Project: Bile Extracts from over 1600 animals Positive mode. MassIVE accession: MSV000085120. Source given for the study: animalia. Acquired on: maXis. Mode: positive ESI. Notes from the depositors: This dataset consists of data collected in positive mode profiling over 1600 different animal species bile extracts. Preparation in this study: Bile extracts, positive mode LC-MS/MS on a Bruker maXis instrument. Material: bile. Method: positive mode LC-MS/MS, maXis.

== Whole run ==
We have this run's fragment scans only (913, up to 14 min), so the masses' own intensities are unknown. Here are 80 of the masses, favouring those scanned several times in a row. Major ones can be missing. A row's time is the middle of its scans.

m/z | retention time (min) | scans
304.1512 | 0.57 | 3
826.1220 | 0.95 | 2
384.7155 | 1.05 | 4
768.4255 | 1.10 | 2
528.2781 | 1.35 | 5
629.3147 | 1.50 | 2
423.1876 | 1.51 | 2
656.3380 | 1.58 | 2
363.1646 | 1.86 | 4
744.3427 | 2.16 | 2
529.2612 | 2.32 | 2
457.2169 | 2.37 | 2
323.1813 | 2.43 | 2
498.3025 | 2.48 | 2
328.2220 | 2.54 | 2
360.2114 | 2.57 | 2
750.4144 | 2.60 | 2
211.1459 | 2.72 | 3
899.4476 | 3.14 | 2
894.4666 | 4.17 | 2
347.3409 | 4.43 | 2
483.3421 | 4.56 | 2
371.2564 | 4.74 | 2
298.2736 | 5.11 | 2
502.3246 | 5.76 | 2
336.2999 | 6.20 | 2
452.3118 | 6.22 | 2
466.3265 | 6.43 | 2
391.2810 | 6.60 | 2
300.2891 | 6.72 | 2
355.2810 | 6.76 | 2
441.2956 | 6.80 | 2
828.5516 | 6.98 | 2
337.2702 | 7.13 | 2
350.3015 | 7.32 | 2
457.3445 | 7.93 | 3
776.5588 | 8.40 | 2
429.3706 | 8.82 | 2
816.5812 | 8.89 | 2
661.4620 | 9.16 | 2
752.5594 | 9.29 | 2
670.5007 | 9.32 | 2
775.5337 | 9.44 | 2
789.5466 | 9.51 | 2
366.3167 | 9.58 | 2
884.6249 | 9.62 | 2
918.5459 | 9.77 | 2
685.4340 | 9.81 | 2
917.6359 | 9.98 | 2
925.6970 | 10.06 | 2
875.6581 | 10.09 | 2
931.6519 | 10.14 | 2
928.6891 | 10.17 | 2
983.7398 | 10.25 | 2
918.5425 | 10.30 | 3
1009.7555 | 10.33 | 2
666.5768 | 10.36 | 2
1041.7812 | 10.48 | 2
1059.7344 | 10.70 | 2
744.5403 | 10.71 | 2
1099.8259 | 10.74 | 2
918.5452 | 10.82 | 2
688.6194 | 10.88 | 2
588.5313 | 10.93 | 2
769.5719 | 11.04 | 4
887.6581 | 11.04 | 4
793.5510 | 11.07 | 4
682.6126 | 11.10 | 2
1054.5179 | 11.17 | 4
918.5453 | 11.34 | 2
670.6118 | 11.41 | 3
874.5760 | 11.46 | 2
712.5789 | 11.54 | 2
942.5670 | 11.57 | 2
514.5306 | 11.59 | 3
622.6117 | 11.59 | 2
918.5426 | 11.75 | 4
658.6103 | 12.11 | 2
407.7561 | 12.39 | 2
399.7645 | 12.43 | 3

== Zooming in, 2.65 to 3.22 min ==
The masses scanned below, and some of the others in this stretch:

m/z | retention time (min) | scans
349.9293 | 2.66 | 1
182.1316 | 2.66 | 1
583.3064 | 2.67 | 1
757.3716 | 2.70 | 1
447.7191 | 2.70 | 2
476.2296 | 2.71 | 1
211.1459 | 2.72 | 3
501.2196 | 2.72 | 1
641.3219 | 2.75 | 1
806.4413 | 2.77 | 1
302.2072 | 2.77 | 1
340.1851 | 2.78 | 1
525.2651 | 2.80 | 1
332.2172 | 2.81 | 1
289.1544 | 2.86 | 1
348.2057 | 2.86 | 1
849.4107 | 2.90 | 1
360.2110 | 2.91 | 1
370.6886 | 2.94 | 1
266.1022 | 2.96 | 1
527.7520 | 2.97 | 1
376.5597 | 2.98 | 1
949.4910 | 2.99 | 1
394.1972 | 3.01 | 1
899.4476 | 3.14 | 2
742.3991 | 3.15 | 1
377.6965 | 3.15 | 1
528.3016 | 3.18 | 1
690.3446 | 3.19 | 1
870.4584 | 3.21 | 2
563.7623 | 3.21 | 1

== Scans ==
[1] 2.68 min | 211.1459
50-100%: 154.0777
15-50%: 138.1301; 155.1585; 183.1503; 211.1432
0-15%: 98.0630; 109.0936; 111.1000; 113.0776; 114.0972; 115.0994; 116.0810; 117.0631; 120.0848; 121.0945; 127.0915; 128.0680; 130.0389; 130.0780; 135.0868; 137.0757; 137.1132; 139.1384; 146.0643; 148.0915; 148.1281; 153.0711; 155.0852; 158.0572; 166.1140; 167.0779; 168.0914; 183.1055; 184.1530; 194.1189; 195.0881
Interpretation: C11H19N2O2+; most likely C11H18N2O2 as [M+H]+. No structure assigned. Some main peaks are unassigned, so the spectrum may be mixed.

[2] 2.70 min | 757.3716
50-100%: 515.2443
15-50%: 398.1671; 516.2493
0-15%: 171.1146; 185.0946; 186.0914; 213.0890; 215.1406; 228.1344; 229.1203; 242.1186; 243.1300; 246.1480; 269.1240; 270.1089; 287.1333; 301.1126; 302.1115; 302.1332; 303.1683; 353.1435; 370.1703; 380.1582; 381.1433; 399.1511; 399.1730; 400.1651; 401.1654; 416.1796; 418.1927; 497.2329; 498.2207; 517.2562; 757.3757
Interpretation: No confident formula. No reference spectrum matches.

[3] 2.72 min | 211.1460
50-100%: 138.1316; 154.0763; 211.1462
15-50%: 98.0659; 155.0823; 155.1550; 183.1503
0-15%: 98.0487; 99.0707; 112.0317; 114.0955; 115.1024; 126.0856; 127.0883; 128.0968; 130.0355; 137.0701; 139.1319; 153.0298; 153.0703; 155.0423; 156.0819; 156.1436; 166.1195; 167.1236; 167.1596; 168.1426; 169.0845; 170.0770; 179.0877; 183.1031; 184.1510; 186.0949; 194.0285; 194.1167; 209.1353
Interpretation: C11H19N2O2+; most likely C11H18N2O2 as [M+H]+. No structure assigned. Some main peaks are unassigned, so the spectrum may be mixed.

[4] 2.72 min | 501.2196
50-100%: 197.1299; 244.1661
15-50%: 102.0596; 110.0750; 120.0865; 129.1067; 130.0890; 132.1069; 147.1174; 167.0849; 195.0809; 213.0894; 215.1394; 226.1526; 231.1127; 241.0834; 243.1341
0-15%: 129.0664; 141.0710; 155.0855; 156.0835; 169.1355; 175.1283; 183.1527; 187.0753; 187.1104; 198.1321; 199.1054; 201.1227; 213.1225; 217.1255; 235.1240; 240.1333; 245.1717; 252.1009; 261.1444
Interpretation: By mass alone: 169.1355 C9H17N2O+, 147.1174 C11H15+, 141.0710 C11H9+. No confident formula. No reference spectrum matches.

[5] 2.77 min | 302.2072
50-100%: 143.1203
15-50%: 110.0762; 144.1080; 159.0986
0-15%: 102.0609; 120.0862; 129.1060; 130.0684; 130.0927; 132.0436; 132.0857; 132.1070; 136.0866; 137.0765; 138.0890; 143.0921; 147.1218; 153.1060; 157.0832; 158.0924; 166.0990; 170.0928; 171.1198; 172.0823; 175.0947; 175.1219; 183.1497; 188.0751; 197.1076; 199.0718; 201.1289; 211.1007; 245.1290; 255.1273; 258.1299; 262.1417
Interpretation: Tentative composition C14H28N3O4+. This scan alone may not settle the call. Some main peaks are unassigned, so the spectrum may be mixed.

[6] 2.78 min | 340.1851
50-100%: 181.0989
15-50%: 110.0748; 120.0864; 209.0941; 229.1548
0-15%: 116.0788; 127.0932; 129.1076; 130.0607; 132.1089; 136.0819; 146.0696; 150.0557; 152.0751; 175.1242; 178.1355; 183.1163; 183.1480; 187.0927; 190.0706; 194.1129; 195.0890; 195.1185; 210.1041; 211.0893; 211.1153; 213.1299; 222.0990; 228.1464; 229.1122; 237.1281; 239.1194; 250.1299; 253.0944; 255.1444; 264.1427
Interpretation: Tentative composition C16H26N3O5+. Another ion of the same compound would help confirm this.
Fragment ions: 239.1194 C15H15N2O+ | 229.1548 C11H21N2O3+ | 213.1299 C15H17O+ | 211.0893 C13H11N2O+ | 210.1041 C13H12N3+ | 209.0941 C10H13N2O3+ | 195.1185 C15H15+ | 194.1129 C6H16N3O4+ | 190.0706 C7H12NO5+ | 183.1163 C14H15+ | 181.0989 C9H13N2O2+ | 178.1355 C10H16N3+ | 175.1242 C11H15N2+ | 150.0557 C8H8NO2+ | 130.0607 C4H8N3O2+

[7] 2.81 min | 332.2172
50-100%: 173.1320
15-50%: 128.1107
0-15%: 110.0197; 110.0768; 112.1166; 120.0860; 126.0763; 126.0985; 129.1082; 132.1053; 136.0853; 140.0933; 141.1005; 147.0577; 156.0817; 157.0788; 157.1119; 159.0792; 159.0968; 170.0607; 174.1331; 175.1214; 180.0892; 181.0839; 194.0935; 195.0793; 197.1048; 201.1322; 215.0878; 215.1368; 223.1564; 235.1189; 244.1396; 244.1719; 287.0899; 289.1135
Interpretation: Tentative composition C15H30N3O5+.
Ranked candidates for C15H29N3O5 [M+H]+: Ser-Leu-Leu, CC(C)CC(NC(=O)C(CC(C)C)NC(=O)C(N)CO)C(=O)O (0.14) | Ser-Ile-Ile, CCC(C)C(NC(=O)C(NC(=O)C(N)CO)C(C)CC)C(=O)O (0.06) | Thr-Val-Leu, CC(C)CC(NC(=O)C(NC(=O)C(N)C(C)O)C(C)C)C(=O)O (0.05) | none of these (0.75)
Fragment ions: 223.1564 C10H23O5+ | 173.1320 C13H17+ | 156.0817 C11H10N+

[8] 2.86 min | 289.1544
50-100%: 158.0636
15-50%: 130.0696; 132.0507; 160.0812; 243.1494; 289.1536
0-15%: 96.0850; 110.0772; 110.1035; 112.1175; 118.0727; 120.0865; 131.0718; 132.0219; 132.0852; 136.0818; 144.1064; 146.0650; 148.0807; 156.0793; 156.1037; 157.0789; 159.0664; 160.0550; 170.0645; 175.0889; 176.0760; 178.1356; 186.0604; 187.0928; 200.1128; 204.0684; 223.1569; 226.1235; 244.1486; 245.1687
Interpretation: Composition C16H21N2O3+; not identified further. This scan alone may not settle the call. Some main peaks are unassigned, so the spectrum may be mixed.

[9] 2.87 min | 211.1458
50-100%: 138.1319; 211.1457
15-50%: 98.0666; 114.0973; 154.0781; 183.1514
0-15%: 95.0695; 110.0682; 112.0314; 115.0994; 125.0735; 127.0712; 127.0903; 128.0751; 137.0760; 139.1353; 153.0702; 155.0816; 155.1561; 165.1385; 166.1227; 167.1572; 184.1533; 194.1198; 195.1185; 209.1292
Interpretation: Mass differences fit NH3 to 194.1198, CO to 183.1514. By mass alone: 155.1561 C9H19N2+. No confident formula. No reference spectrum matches.

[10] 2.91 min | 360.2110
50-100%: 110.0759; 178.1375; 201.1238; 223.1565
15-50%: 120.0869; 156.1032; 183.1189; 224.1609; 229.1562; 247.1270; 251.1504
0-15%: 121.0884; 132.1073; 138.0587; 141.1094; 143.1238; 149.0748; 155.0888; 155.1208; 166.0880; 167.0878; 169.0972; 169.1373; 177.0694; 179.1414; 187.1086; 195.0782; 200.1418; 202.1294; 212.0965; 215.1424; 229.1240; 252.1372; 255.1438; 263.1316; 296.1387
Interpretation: C16H30N3O6+; most likely C16H29N3O6 as [M+H]+. No structure assigned. This scan alone may not settle the call.
Ranked candidates for C16H29N3O6 [M+H]+: Asp-Ile-Ile, CCC(C)C(NC(=O)C(NC(=O)C(N)CC(=O)O)C(C)CC)C(=O)O (0.09) | Asp-Leu-Ile, CCC(C)C(NC(=O)C(CC(C)C)NC(=O)C(N)CC(=O)O)C(=O)O (0.06) | Asp-Leu-Leu, CC(C)CC(NC(=O)C(CC(C)C)NC(=O)C(N)CC(=O)O)C(=O)O (0.06) | Asp-Ile-Leu, CCC(C)C(NC(=O)C(N)CC(=O)O)C(=O)NC(CC(C)C)C(=O)O (0.06) | none of these (0.73)
Fragment ions: 251.1504 C11H23O6+ | 229.1562 C11H21N2O3+ | 229.1240 C15H17O2+ | 223.1565 C10H23O5+ | 201.1238 C9H17N2O3+ | 195.0782 C9H11N2O3+ | 187.1086 C8H15N2O3+ | 183.1189 C14H15+ | 177.0694 C14H9+ | 169.0972 C8H13N2O2+ | 166.0880 C9H12NO2+ | 156.1032 C8H14NO2+

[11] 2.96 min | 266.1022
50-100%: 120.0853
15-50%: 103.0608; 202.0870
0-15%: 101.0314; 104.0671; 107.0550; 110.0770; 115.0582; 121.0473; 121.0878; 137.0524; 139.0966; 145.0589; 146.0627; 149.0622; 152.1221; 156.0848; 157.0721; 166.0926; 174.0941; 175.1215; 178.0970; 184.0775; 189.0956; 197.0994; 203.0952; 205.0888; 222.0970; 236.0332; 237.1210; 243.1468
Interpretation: Tentative composition C13H16NO5+. This scan alone may not settle the call.

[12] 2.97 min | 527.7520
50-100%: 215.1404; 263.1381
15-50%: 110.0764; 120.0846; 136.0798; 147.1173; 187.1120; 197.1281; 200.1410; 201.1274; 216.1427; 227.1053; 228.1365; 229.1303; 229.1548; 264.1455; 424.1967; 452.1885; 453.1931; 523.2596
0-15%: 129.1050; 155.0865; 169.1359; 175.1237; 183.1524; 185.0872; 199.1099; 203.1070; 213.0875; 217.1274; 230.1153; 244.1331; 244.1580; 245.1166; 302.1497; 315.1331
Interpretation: By mass alone: 155.0865 C12H11+, 147.1173 C11H15+. No confident formula. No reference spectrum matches.

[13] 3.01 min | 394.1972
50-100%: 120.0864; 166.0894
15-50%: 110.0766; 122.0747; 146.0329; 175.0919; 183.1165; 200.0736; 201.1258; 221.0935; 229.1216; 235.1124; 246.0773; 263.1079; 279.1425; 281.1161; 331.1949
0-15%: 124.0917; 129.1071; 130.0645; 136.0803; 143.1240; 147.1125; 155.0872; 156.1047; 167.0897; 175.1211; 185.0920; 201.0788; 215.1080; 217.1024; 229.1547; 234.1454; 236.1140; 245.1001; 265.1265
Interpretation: C19H28N3O6+; most likely C19H27N3O6 as [M+H]+. No structure assigned.

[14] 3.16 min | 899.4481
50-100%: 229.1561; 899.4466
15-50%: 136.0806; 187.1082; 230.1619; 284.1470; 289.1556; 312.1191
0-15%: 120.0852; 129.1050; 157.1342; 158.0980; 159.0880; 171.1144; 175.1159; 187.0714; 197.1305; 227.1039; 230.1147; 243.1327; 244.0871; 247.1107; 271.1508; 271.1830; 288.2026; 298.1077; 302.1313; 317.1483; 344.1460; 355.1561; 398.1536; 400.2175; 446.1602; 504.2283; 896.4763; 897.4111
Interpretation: By mass alone: 158.0980 C11H12N+. No confident formula. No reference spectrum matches.

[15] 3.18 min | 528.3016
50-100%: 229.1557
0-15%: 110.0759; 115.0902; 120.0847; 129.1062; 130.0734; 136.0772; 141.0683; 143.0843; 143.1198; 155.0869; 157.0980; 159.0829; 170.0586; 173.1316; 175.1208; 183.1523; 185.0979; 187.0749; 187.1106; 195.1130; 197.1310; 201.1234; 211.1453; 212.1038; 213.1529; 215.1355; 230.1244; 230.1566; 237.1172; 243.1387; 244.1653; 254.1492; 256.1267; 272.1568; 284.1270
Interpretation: By mass alone: 155.0869 C12H11+, 136.0772 C8H10NO+. No confident formula. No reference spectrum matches.

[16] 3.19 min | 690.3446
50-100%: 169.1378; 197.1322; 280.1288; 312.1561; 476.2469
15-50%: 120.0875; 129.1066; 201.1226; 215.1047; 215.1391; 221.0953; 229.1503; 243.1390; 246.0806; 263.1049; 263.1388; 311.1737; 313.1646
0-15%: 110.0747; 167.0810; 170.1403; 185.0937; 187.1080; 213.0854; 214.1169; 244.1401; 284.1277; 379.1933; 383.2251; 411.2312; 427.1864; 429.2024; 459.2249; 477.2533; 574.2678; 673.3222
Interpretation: C32H48N7O10+; most likely C32H47N7O10 as [M+H]+. No structure assigned.
Ranked candidates for C32H47N7O10 [M+H]+: CC(C)C(N)C(=O)NC(CC(=O)O)C(=O)N1CCCC1C(=O)NC(C(=O)NC(CC(N)=O)C(=O)NC(Cc1ccccc1)C(=O)O)C(C)C (in silico) (0.18) | none of these (0.82)
Fragment ions: 673.3222 C32H45N6O10+ (loss of NH3) | 243.1390 C16H19O2+ | 215.1391 C10H19N2O3+ | 197.1322 C15H17+ | 187.1080 C8H15N2O3+ | 185.0937 C8H13N2O3+

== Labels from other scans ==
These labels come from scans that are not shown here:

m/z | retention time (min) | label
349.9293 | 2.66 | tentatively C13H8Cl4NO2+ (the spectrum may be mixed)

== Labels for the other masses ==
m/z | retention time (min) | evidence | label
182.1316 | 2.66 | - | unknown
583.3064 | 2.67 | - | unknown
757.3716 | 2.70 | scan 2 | unknown
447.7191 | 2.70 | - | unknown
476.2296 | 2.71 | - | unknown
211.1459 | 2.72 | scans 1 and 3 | probably C11H18N2O2 [M+H]+ (the spectrum may be mixed)
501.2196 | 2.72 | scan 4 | unknown
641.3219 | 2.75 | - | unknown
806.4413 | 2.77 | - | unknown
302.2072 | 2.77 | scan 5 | tentatively C14H28N3O4+ (the spectrum may be mixed)
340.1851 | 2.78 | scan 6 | tentatively C16H26N3O5+
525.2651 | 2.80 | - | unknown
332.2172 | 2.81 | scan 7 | tentatively C15H30N3O5+
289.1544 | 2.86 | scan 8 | probably C16H21N2O3+ (the spectrum may be mixed)
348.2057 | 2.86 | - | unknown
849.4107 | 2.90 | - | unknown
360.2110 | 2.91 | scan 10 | probably C16H29N3O6 [M+H]+
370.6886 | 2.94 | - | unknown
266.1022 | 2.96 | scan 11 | tentatively C13H16NO5+
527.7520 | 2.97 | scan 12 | unknown
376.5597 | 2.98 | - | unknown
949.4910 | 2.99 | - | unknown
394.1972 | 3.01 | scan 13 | probably C19H27N3O6 [M+H]+
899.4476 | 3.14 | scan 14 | unknown
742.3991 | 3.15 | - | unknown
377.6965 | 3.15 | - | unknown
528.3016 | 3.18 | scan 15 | unknown
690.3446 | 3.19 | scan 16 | probably C32H47N7O10 [M+H]+
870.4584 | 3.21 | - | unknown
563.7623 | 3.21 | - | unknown